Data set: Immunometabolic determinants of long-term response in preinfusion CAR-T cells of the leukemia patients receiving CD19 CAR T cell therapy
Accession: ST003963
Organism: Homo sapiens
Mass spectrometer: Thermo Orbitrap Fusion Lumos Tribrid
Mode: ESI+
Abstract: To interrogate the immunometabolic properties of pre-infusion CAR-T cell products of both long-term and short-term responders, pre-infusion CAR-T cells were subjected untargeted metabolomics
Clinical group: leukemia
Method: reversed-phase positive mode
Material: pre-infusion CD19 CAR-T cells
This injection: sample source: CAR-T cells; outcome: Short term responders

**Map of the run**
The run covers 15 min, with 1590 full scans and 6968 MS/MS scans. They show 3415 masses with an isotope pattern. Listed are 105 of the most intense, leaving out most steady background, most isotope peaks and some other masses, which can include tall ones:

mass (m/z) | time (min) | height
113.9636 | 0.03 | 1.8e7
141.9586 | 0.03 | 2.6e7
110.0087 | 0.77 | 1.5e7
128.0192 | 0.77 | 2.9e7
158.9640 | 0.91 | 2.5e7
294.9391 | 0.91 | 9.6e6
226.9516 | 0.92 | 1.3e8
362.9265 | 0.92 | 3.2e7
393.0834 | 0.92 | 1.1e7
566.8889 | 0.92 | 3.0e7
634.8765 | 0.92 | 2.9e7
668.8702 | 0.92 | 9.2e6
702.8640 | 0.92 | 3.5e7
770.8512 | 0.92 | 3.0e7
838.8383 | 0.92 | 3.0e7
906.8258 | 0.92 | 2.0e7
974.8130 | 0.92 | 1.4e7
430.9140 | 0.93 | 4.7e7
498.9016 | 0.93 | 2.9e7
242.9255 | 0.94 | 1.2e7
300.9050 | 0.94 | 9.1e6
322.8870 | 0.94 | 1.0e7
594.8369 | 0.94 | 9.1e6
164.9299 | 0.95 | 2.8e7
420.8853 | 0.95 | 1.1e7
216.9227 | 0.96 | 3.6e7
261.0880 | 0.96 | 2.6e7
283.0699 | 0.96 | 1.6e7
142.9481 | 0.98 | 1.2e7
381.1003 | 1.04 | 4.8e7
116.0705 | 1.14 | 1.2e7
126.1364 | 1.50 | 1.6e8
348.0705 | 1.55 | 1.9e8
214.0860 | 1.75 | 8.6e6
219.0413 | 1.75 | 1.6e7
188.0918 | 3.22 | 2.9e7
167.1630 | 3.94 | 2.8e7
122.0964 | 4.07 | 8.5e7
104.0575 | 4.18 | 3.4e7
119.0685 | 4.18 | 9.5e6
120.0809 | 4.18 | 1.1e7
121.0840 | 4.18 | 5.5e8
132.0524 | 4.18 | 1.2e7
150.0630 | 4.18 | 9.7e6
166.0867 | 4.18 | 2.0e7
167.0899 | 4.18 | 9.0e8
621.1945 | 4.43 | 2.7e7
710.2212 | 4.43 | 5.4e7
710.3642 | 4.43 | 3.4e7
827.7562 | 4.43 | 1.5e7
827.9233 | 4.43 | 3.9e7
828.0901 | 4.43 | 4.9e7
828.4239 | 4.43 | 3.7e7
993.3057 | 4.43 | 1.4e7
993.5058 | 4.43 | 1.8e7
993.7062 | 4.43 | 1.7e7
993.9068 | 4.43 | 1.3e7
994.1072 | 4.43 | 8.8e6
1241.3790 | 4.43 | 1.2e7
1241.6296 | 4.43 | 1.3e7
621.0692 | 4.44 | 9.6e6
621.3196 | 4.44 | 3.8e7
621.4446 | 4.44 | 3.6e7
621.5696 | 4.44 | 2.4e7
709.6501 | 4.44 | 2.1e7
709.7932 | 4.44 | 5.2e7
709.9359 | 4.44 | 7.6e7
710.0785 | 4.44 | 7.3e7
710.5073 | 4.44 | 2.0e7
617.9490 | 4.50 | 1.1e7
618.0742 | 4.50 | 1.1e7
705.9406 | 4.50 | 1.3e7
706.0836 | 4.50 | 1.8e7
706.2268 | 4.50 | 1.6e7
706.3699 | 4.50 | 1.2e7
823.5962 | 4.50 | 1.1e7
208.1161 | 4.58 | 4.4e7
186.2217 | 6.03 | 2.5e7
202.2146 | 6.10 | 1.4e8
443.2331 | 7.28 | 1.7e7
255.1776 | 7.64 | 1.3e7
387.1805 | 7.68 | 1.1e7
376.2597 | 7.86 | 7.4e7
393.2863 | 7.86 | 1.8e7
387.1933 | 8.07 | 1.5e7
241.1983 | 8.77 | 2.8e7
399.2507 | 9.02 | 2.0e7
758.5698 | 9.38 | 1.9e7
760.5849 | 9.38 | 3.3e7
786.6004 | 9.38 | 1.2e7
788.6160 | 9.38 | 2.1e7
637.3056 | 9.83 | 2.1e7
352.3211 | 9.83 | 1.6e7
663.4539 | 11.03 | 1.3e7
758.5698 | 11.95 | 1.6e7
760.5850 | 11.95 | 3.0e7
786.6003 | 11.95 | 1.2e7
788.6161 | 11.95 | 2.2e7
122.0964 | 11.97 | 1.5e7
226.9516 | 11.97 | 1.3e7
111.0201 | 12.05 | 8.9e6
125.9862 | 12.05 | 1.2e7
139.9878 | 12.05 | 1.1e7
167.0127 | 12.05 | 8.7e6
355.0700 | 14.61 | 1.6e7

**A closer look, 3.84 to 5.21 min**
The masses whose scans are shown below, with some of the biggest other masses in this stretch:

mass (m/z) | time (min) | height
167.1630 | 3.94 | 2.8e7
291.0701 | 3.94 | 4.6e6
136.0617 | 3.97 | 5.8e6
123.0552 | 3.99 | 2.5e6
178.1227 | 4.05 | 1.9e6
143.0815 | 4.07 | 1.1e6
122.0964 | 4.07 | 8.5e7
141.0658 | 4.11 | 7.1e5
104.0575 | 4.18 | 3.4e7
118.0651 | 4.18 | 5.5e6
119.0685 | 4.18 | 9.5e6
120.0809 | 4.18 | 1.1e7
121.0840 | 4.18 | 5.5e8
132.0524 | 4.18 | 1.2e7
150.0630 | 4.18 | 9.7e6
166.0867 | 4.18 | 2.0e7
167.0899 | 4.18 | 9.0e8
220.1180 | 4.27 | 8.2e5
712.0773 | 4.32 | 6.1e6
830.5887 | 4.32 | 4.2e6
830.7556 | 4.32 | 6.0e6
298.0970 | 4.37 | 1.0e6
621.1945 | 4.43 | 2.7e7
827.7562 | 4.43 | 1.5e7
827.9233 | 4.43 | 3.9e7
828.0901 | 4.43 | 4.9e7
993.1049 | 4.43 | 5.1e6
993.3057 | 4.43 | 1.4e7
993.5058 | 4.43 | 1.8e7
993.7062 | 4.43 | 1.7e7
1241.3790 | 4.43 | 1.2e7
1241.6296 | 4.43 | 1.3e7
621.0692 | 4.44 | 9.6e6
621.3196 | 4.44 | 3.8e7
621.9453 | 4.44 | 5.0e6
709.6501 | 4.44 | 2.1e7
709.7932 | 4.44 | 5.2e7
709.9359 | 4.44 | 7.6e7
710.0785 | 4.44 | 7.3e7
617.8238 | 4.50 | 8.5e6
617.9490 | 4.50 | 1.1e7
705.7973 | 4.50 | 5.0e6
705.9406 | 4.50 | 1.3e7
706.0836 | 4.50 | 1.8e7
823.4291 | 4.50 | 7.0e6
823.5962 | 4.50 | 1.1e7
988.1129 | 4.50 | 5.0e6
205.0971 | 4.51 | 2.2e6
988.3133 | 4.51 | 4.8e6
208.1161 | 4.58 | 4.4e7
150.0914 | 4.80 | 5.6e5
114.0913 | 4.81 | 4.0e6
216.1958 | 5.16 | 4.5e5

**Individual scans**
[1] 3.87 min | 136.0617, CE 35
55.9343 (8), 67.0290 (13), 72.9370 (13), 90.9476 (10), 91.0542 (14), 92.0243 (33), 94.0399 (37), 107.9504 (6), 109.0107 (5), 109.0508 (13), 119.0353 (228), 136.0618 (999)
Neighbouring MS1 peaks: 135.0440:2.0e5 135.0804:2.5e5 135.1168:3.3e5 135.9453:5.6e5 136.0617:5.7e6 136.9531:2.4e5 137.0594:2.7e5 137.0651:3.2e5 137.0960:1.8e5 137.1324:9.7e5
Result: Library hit: Adenine; C5H5N5; [M+H]+; c12ncnc(N)c1nc[nH]2. Regioisomers cannot be ruled out by MS2.
Fragment ions: m/z 67.0290 C3H3N2+ loss of C2H3N3 | m/z 92.0243 C4H2N3+ loss of CH4N2 | m/z 94.0399 C4H4N3+ loss of CH2N2 | m/z 109.0508 C4H5N4+ loss of HCN | m/z 119.0353 C5H3N4+ loss of NH3 | m/z 136.0618 precursor

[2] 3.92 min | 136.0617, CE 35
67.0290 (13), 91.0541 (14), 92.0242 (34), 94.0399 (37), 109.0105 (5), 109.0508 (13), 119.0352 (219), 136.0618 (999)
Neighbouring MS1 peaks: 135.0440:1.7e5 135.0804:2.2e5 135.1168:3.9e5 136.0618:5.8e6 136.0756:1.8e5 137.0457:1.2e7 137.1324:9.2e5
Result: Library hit: Adenine; C5H5N5; [M+H]+; [nH]1cnc2c(N)ncnc12. A positional isomer or stereoisomer could give the same spectrum.
Fragment ions: m/z 67.0290 C3H3N2+ loss of C2H3N3 | m/z 92.0242 C4H2N3+ loss of CH4N2 | m/z 94.0399 C4H4N3+ loss of CH2N2 | m/z 109.0508 C4H5N4+ loss of HCN | m/z 119.0352 C5H3N4+ loss of NH3 | m/z 136.0618 precursor

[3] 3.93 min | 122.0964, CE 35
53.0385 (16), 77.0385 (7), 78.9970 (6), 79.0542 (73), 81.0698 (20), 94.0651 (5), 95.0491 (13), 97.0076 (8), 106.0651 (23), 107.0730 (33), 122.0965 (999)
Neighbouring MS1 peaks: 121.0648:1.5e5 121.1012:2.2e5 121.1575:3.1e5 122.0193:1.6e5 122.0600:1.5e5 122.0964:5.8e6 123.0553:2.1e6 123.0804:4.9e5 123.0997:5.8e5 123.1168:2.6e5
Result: Likely formula C8H11N ([M+H]+, ion C8H12N+). (p = 0.98). Likely class: Pyridines and derivatives.
Fragment ions: m/z 53.0385 C4H5+ loss of C4H7N | m/z 77.0385 C6H5+ loss of C2H7N | m/z 79.0542 C6H7+ loss of C2H5N | m/z 81.0698 C6H9+ loss of C2H3N | m/z 94.0651 C6H8N+ loss of C2H4 | m/z 106.0651 C7H8N+ loss of CH4 | m/z 107.0730 C7H9N+• | m/z 122.0965 precursor
Possible structures for C8H11N [M+H]+ (probability): 2,4,6-Trimethylpyridine, Cc1cc(C)nc(C)c1 (0.32) | 2,3,6-trimethylpyridine, Cc1ccc(C)c(C)n1 (0.06) | other (0.62)

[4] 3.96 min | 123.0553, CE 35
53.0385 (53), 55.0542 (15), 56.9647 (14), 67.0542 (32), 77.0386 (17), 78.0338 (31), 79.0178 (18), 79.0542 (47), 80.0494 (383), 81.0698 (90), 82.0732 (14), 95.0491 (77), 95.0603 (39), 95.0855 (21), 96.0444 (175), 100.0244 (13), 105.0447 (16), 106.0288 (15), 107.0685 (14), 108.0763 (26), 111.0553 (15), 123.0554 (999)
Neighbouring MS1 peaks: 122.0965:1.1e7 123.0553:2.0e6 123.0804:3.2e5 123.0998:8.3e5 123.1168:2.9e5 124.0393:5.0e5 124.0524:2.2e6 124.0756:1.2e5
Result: Formula C6H6N2O, ion [M+H]+. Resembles Nicotinamide (NC(=O)c1cccnc1) but not peak for peak; possibly an isomer. Ambiguous: Isonicotinamide (NC(=O)c1ccncc1) fits too.
Fragment ions: m/z 53.0385 C4H5+ loss of C2H2N2O | m/z 78.0338 C5H4N+ loss of CH3NO | m/z 80.0494 C5H6N+ loss of HNCO | m/z 96.0444 C5H6NO+ loss of HCN | m/z 105.0447 C6H5N2+ loss of H2O | m/z 106.0288 C6H4NO+ loss of NH3 | m/z 123.0554 precursor

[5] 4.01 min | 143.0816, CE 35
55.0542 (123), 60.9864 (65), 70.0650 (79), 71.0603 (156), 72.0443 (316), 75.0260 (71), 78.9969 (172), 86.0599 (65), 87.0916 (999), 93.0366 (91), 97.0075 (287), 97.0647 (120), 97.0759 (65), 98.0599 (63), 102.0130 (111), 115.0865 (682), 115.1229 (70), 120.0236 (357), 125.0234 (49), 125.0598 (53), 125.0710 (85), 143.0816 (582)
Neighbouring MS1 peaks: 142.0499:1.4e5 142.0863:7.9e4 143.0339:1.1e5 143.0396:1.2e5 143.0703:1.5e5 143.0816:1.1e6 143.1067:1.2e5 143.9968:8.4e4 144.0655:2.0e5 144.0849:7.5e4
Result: Composition C6H11N2O2+; not identified further. (p = 0.98).
Fragment ions: m/z 55.0542 C4H7+ loss of C2H4N2O2 | m/z 70.0650 C4H8N+ loss of C2H3NO2 | m/z 71.0603 C3H7N2+ loss of C3H4O2 | m/z 72.0443 C3H6NO+ loss of C3H5NO | m/z 86.0599 C4H8NO+ loss of C2H3NO | m/z 87.0916 C4H11N2+ loss of C2O2 | m/z 97.0759 C5H9N2+ loss of CH2O2 | m/z 98.0599 C5H8NO+ loss of CH3NO | m/z 115.0865 C5H11N2O+ loss of CO | m/z 125.0710 C6H9N2O+ loss of H2O | m/z 143.0816 precursor
Possible structures for C6H10N2O2 [M+H]+ (probability): piperazine-1,4-dicarbaldehyde, O=CN1CCN(C=O)CC1 (0.17) | 2-methyl-3-oxopiperazine-1-carbaldehyde, CC1C(=O)NCCN1C=O (0.09) | Cyclo(-Ala-Ala), CC1NC(=O)C(C)NC1=O (0.04) | other (0.70)

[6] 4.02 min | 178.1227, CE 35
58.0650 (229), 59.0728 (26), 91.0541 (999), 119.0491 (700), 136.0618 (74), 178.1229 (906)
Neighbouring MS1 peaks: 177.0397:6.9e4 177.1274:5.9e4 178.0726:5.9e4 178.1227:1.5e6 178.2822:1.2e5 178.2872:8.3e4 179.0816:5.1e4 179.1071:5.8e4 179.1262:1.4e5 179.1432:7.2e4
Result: Composition C11H16NO+; not identified further. (p = 1.00).
Fragment ions: m/z 58.0650 C3H8N+ loss of C8H8O | m/z 91.0541 C7H7+ loss of C4H9NO | m/z 119.0491 C8H7O+ loss of C3H9N | m/z 178.1229 precursor
Possible structures for C11H16NO [M]+ (probability): (3-formylphenyl)methyl-trimethylazanium, C[N+](C)(C)Cc1cccc(C=O)c1 (0.34) | (2-formylphenyl)methyl-trimethylazanium, C[N+](C)(C)Cc1ccccc1C=O (0.27) | trimethyl(phenacyl)azanium, C[N+](C)(C)CC(=O)c1ccccc1 (0.16) | (4-formylphenyl)methyl-trimethylazanium, C[N+](C)(C)Cc1ccc(C=O)cc1 (0.04) | other (0.19)

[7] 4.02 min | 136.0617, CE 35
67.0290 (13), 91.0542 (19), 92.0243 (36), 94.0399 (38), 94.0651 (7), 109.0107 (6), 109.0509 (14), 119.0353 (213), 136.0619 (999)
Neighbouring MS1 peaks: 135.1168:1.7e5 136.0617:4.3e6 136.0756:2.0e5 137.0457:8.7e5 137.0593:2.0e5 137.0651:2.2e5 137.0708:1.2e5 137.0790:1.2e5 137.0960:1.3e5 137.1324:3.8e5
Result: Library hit: Adenine; C5H5N5; [M+H]+; Nc1ncnc2[nH]cnc12. Compound class: Organoheterocyclic compounds > Imidazopyrimidines.
Fragment ions: m/z 67.0290 C3H3N2+ loss of C2H3N3 | m/z 92.0243 C4H2N3+ loss of CH4N2 | m/z 94.0399 C4H4N3+ loss of CH2N2 | m/z 109.0509 C4H5N4+ loss of HCN | m/z 119.0353 C5H3N4+ loss of NH3 | m/z 136.0619 precursor

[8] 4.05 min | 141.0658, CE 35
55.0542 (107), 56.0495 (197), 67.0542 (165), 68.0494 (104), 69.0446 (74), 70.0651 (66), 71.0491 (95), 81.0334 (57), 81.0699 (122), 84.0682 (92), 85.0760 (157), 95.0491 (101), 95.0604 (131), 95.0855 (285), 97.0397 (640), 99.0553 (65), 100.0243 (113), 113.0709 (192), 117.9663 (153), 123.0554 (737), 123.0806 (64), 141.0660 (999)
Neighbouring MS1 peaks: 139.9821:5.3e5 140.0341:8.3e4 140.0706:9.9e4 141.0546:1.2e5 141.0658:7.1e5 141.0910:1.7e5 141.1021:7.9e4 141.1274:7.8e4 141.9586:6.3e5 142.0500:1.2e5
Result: Composition C6H9N2O2+; not identified further. (p = 0.95).
Fragment ions: m/z 55.0542 C4H7+ loss of C2H2N2O2 | m/z 56.0495 C3H6N+ loss of C3H3NO2 | m/z 67.0542 C5H7+ loss of CH2N2O2 | m/z 68.0494 C4H6N+ loss of C2H3NO2 | m/z 69.0446 C3H5N2+ loss of C3H4O2 | m/z 70.0651 C4H8N+ loss of C2HNO2 | m/z 71.0491 C4H7O+ loss of C2H2N2O | m/z 81.0334 C5H5O+ loss of CH4N2O | m/z 85.0760 C4H9N2+ loss of C2O2 | m/z 95.0604 C5H7N2+ loss of CH2O2 | m/z 97.0397 C4H5N2O+ loss of C2H4O | m/z 99.0553 C4H7N2O+ loss of C2H2O | m/z 113.0709 C5H9N2O+ loss of CO | m/z 123.0554 C6H7N2O+ loss of H2O | m/z 141.0660 precursor

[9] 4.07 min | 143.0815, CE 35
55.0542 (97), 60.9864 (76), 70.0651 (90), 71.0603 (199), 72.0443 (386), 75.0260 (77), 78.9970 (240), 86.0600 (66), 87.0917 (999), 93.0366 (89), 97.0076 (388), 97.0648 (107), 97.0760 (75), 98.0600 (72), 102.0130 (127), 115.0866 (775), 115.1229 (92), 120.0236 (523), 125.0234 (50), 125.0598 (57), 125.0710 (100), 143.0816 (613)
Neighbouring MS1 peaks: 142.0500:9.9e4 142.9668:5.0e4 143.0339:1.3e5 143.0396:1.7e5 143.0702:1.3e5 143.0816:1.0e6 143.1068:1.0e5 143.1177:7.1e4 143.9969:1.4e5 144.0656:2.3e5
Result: Composition C6H11N2O2+; not identified further. (p = 0.98).
Fragment ions: m/z 55.0542 C4H7+ loss of C2H4N2O2 | m/z 70.0651 C4H8N+ loss of C2H3NO2 | m/z 71.0603 C3H7N2+ loss of C3H4O2 | m/z 72.0443 C3H6NO+ loss of C3H5NO | m/z 86.0600 C4H8NO+ loss of C2H3NO | m/z 87.0917 C4H11N2+ loss of C2O2 | m/z 97.0760 C5H9N2+ loss of CH2O2 | m/z 98.0600 C5H8NO+ loss of CH3NO | m/z 115.0866 C5H11N2O+ loss of CO | m/z 125.0710 C6H9N2O+ loss of H2O | m/z 143.0816 precursor
Possible structures for C6H10N2O2 [M+H]+ (probability): piperazine-1,4-dicarbaldehyde, O=CN1CCN(C=O)CC1 (0.17) | 2-methyl-3-oxopiperazine-1-carbaldehyde, CC1C(=O)NCCN1C=O (0.09) | Cyclo(-Ala-Ala), CC1NC(=O)C(C)NC1=O (0.04) | other (0.70)

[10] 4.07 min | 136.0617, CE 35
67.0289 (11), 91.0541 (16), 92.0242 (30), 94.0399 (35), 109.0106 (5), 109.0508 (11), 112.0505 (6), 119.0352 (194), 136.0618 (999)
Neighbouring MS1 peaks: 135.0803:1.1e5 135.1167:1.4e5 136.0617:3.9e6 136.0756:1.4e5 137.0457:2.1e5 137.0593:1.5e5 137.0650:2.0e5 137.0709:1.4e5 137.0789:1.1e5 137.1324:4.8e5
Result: [M+H]+ of Adenine (C5H5N5); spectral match. Nc1ncnc2[nH]cnc12 A positional isomer or stereoisomer could give the same spectrum. Compound class: Organoheterocyclic compounds / Imidazopyrimidines.
Fragment ions: m/z 67.0289 C3H3N2+ loss of C2H3N3 | m/z 92.0242 C4H2N3+ loss of CH4N2 | m/z 94.0399 C4H4N3+ loss of CH2N2 | m/z 109.0508 C4H5N4+ loss of HCN | m/z 119.0352 C5H3N4+ loss of NH3 | m/z 136.0618 precursor

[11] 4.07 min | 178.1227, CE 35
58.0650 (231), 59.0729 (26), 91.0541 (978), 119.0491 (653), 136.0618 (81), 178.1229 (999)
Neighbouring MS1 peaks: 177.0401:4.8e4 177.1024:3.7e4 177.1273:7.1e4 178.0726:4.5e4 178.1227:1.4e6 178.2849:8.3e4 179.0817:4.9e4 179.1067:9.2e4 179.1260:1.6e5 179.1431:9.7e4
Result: Composition C11H16NO+; not identified further. (p = 1.00).
Fragment ions: m/z 58.0650 C3H8N+ loss of C8H8O | m/z 91.0541 C7H7+ loss of C4H9NO | m/z 119.0491 C8H7O+ loss of C3H9N | m/z 178.1229 precursor
Possible structures for C11H16NO [M]+ (probability): (3-formylphenyl)methyl-trimethylazanium, C[N+](C)(C)Cc1cccc(C=O)c1 (0.34) | (2-formylphenyl)methyl-trimethylazanium, C[N+](C)(C)Cc1ccccc1C=O (0.27) | trimethyl(phenacyl)azanium, C[N+](C)(C)CC(=O)c1ccccc1 (0.16) | (4-formylphenyl)methyl-trimethylazanium, C[N+](C)(C)Cc1ccc(C=O)cc1 (0.04) | other (0.19)

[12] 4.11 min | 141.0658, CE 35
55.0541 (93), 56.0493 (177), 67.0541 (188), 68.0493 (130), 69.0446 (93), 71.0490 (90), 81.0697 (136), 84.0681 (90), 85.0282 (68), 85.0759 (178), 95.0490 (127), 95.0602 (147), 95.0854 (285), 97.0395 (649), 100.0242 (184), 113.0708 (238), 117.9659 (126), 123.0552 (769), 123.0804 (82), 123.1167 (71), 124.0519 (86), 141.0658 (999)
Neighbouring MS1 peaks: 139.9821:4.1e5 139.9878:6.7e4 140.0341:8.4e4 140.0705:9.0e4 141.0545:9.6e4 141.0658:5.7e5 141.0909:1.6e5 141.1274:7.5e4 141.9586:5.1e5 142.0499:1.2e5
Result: Composition C6H9N2O2+; not identified further. (p = 0.95).
Fragment ions: m/z 55.0541 C4H7+ loss of C2H2N2O2 | m/z 56.0493 C3H6N+ loss of C3H3NO2 | m/z 67.0541 C5H7+ loss of CH2N2O2 | m/z 68.0493 C4H6N+ loss of C2H3NO2 | m/z 69.0446 C3H5N2+ loss of C3H4O2 | m/z 71.0490 C4H7O+ loss of C2H2N2O | m/z 85.0282 C4H5O2+ loss of C2H4N2 | m/z 85.0759 C4H9N2+ loss of C2O2 | m/z 95.0602 C5H7N2+ loss of CH2O2 | m/z 97.0395 C4H5N2O+ loss of C2H4O | m/z 113.0708 C5H9N2O+ loss of CO | m/z 123.0552 C6H7N2O+ loss of H2O | m/z 141.0658 precursor

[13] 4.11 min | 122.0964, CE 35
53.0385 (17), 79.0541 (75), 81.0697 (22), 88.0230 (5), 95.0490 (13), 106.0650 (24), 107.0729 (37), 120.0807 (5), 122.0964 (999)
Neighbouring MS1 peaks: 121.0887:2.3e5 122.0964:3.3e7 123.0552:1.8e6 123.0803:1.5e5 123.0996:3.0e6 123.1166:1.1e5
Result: Likely formula C8H11N ([M+H]+, ion C8H12N+). (p = 0.98).
Fragment ions: m/z 53.0385 C4H5+ loss of C4H7N | m/z 79.0541 C6H7+ loss of C2H5N | m/z 81.0697 C6H9+ loss of C2H3N | m/z 106.0650 C7H8N+ loss of CH4 | m/z 107.0729 C7H9N+• | m/z 122.0964 precursor
Possible structures for C8H11N [M+H]+ (probability): 2,4,6-Trimethylpyridine, Cc1cc(C)nc(C)c1 (0.39) | 2,3,6-trimethylpyridine, Cc1ccc(C)c(C)n1 (0.06) | other (0.55)

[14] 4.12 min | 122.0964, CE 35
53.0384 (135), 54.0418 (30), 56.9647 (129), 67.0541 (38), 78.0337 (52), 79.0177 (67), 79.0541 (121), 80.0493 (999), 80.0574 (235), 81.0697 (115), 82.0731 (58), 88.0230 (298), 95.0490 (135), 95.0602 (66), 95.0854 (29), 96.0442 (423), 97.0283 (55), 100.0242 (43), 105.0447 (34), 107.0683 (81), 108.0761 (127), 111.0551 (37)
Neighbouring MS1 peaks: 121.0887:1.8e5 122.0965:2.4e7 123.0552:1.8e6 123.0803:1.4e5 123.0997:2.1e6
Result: Composition C8H12N+; not identified further. (p = 0.97).
Fragment ions: m/z 53.0384 C4H5+ loss of C4H7N | m/z 78.0337 C5H4N+ loss of C3H8 | m/z 79.0541 C6H7+ loss of C2H5N | m/z 80.0493 C5H6N+ loss of C3H6 | m/z 81.0697 C6H9+ loss of C2H3N

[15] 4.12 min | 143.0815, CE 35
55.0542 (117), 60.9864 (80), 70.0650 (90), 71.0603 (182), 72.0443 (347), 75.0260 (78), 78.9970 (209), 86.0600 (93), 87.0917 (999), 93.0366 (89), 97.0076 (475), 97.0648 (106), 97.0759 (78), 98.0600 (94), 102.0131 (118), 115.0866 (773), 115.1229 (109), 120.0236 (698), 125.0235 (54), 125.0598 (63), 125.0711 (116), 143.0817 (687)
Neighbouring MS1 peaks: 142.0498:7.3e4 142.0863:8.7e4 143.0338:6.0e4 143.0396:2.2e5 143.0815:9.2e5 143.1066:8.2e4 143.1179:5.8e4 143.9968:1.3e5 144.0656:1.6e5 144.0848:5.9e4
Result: Composition C6H11N2O2+; not identified further. (p = 0.98).
Fragment ions: m/z 55.0542 C4H7+ loss of C2H4N2O2 | m/z 70.0650 C4H8N+ loss of C2H3NO2 | m/z 71.0603 C3H7N2+ loss of C3H4O2 | m/z 72.0443 C3H6NO+ loss of C3H5NO | m/z 86.0600 C4H8NO+ loss of C2H3NO | m/z 87.0917 C4H11N2+ loss of C2O2 | m/z 97.0759 C5H9N2+ loss of CH2O2 | m/z 98.0600 C5H8NO+ loss of CH3NO | m/z 115.0866 C5H11N2O+ loss of CO | m/z 125.0711 C6H9N2O+ loss of H2O | m/z 143.0817 precursor
Possible structures for C6H10N2O2 [M+H]+ (probability): piperazine-1,4-dicarbaldehyde, O=CN1CCN(C=O)CC1 (0.17) | 2-methyl-3-oxopiperazine-1-carbaldehyde, CC1C(=O)NCCN1C=O (0.09) | Cyclo(-Ala-Ala), CC1NC(=O)C(C)NC1=O (0.04) | other (0.70)

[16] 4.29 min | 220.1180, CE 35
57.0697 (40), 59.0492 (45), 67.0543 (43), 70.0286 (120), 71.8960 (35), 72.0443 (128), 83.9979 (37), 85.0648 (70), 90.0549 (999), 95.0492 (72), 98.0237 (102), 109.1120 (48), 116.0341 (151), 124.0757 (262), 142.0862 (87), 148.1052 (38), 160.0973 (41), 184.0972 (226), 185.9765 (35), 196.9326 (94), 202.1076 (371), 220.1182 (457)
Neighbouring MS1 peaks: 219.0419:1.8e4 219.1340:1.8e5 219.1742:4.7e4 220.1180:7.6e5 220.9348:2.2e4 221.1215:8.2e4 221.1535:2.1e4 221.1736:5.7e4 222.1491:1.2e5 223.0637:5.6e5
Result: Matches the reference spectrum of pantothenic acid. Formula C9H17NO5, ion [M+H]+, structure CC(C)(CO)C(O)C(=O)NCCC(=O)O.
Fragment ions: m/z 57.0697 C4H9+ loss of C5H9NO5 | m/z 59.0492 C3H7O+ loss of C6H11NO4 | m/z 67.0543 C5H7+ loss of C4H11NO5 | m/z 70.0286 C3H4NO+ loss of C6H14O4 | m/z 72.0443 C3H6NO+ loss of C6H12O4 | m/z 85.0648 C5H9O+ loss of C4H9NO4 | m/z 90.0549 C3H8NO2+ loss of C6H10O3 | m/z 95.0492 C6H7O+ | m/z 98.0237 C4H4NO2+ | m/z 116.0341 C4H6NO3+ from *C(=O)NCCC(=O)O | m/z 124.0757 C7H10NO+ | m/z 142.0862 C7H12NO2+ loss of C2H6O3 | m/z 160.0973 C7H14NO3+ from *CNC(=O)C(O)C(C)(C)CO | m/z 184.0972 C9H14NO3+ loss of 2 H2O | m/z 202.1076 C9H16NO4+ loss of H2O | m/z 220.1182 precursor

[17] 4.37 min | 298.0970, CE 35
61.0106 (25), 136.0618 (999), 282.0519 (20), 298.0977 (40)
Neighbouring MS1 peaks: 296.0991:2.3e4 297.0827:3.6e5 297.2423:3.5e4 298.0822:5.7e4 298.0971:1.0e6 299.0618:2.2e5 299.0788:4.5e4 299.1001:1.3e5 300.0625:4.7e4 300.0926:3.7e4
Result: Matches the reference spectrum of 5'-methylthioadenosine. Formula C11H15N5O3S, ion [M+H]+, structure CSCC1OC(n2cnc3c(N)ncnc32)C(O)C1O.
Fragment ions: m/z 61.0106 C2H5S+ | m/z 136.0618 C5H6N5+ protonated adenine | m/z 298.0977 precursor

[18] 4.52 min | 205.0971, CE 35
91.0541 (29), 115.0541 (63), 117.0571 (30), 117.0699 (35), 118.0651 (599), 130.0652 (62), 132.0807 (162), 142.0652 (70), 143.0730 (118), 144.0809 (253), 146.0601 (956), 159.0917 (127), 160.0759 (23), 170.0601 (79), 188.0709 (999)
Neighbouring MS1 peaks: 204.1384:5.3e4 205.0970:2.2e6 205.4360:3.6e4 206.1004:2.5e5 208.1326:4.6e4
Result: [M+H]+ of Tryptophan (C11H12N2O2); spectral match. NC(Cc1c[nH]c2ccccc12)C(=O)O No standard was run, so an isomer is possible.
Fragment ions: m/z 91.0541 C7H7+ loss of C4H6N2O2 | m/z 115.0541 C9H7+ loss of C2H6N2O2 | m/z 117.0699 C9H9+ loss of C2H4N2O2 | m/z 118.0651 C8H8N+ from *c1c[nH]c2ccccc12 | m/z 130.0652 C9H8N+ indolylmethyl (quinolinium) | m/z 132.0807 C9H10N+ from *Cc1c[nH]c2ccccc12 | m/z 142.0652 C10H8N+ loss of CH5NO2 | m/z 143.0730 C10H9N+• | m/z 144.0809 C10H10N+ loss of CH3NO2 | m/z 146.0601 C9H8NO+ loss of C2H5NO | m/z 159.0917 C10H11N2+ tryptophan immonium | m/z 160.0759 C10H10NO+ loss of CH3NO | m/z 170.0601 C11H8NO+ loss of H2O + NH3 | m/z 188.0709 C11H10NO2+ loss of NH3

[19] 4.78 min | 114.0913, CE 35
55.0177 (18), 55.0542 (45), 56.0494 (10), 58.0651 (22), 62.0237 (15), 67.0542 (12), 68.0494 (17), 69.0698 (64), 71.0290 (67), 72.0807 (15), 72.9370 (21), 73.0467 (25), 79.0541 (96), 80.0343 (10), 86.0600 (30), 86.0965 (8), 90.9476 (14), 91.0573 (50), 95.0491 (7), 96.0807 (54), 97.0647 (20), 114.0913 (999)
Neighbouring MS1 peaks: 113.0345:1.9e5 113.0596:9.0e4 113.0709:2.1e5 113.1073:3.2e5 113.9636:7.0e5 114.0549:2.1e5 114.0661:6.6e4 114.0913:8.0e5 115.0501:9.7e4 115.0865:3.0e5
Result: [M+H]+ of C6H11NO; best candidate, uncertain: Caprolactam, OC1=NCCCCC1. (p = 0.53) The spectrum may be mixed.
Fragment ions: m/z 55.0177 C3H3O+ loss of C3H9N | m/z 55.0542 C4H7+ loss of C2H5NO | m/z 56.0494 C3H6N+ loss of C3H6O | m/z 58.0651 C3H8N+ loss of C3H4O | m/z 67.0542 C5H7+ loss of CH5NO | m/z 68.0494 C4H6N+ loss of C2H6O | m/z 69.0698 C5H9+ loss of CH3NO | m/z 72.0807 C4H10N+ loss of C2H2O | m/z 79.0541 C6H7+ loss of H2O + NH3 | m/z 86.0600 C4H8NO+ loss of C2H4 | m/z 86.0965 C5H12N+ loss of CO | m/z 96.0807 C6H10N+ loss of H2O | m/z 97.0647 C6H9O+ loss of NH3 | m/z 114.0913 precursor
Possible structures for C6H11NO [M+H]+ (probability): Caprolactam, OC1=NCCCCC1 (0.53) | Cyclohexanone oxime, ON=C1CCCCC1 (0.07) | other (0.40)

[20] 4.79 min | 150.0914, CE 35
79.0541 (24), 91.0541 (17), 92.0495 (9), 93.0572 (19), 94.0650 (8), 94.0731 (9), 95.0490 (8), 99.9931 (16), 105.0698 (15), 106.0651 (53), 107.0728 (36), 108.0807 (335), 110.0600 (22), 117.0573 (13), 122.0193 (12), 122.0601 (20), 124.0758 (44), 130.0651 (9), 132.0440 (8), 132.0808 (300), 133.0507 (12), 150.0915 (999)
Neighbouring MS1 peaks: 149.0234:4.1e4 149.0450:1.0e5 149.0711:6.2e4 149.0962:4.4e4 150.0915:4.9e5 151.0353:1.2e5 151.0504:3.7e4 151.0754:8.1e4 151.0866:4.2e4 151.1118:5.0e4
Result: Likely formula C9H11NO ([M+H]+, ion C9H12NO+). (p = 0.86).
Fragment ions: m/z 79.0541 C6H7+ loss of C3H5NO | m/z 91.0541 C7H7+ loss of C2H5NO | m/z 105.0698 C8H9+ loss of CH3NO | m/z 106.0651 C7H8N+ loss of C2H4O | m/z 107.0728 C7H9N+• | m/z 108.0807 C7H10N+ loss of C2H2O | m/z 110.0600 C6H8NO+ loss of C3H4 | m/z 122.0601 C7H8NO+ loss of C2H4 | m/z 124.0758 C7H10NO+ loss of C2H2 | m/z 132.0808 C9H10N+ loss of H2O | m/z 150.0915 precursor

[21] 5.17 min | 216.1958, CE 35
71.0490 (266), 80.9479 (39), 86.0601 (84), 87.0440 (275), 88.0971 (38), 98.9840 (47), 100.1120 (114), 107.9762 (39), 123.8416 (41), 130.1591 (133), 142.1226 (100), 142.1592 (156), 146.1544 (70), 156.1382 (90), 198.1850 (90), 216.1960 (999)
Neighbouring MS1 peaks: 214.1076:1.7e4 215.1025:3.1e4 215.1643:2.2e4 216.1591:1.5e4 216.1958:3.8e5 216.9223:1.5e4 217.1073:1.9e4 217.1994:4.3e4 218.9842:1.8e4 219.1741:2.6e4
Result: Composition C12H26NO2+; not identified further. (p = 1.00).
Fragment ions: m/z 71.0490 C4H7O+ loss of C8H19NO | m/z 86.0601 C4H8NO+ loss of C8H18O | m/z 87.0440 C4H7O2+ loss of C8H19N | m/z 100.1120 C6H14N+ loss of C6H12O2 | m/z 130.1591 C8H20N+ loss of C4H6O2 | m/z 142.1226 C8H16NO+ loss of C4H10O | m/z 142.1592 C9H20N+ loss of C3H6O2 | m/z 146.1544 C8H20NO+ loss of C4H6O | m/z 156.1382 C9H18NO+ loss of C3H8O | m/z 198.1850 C12H24NO+ loss of H2O | m/z 216.1960 precursor

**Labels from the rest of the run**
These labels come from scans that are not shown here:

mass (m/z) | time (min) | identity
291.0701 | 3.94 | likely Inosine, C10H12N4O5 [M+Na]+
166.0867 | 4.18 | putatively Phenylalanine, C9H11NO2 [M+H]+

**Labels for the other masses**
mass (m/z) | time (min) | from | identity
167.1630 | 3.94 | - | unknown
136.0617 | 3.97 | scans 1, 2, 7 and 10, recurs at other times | putatively Adenine, C5H5N5 [M+H]+ (perhaps background, or a peak's tail)
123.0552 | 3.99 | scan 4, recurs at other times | tentatively Nicotinamide or an isomer, C6H6N2O [M+H]+ (perhaps background, or a peak's tail)
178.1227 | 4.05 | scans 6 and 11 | C11H16NO+
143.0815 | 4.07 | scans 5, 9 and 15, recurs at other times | C6H11N2O2+ (perhaps background, or a peak's tail)
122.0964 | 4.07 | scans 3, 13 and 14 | probably C8H11N [M+H]+
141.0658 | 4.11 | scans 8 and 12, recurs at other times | C6H9N2O2+ (perhaps background, or a peak's tail)
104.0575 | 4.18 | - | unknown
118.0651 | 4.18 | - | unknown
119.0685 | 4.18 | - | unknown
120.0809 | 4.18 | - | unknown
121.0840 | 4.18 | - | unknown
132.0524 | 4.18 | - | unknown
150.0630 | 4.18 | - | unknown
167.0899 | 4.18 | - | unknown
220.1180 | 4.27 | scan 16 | putatively pantothenic acid, C9H17NO5 [M+H]+
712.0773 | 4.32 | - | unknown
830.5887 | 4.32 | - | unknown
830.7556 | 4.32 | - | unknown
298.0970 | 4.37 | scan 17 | putatively 5'-methylthioadenosine, C11H15N5O3S [M+H]+
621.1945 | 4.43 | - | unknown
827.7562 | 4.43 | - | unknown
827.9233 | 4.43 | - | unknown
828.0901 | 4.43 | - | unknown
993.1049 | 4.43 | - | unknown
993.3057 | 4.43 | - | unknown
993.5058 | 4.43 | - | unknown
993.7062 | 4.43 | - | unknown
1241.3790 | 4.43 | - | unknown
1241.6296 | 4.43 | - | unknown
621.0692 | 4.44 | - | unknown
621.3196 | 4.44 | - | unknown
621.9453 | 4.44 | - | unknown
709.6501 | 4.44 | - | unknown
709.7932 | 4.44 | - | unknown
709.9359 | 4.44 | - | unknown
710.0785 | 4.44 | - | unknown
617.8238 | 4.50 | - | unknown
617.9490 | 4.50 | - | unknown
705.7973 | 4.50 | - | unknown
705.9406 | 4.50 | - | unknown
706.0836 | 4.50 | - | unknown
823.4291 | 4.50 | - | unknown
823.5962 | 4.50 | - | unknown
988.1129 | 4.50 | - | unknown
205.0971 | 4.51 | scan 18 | putatively Tryptophan, C11H12N2O2 [M+H]+
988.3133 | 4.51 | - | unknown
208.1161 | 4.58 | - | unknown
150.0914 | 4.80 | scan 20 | probably C9H11NO [M+H]+
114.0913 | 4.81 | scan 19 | tentatively Caprolactam, C6H11NO [M+H]+ (the spectrum may be mixed), usually a lab contaminant
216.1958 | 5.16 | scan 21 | C12H26NO2+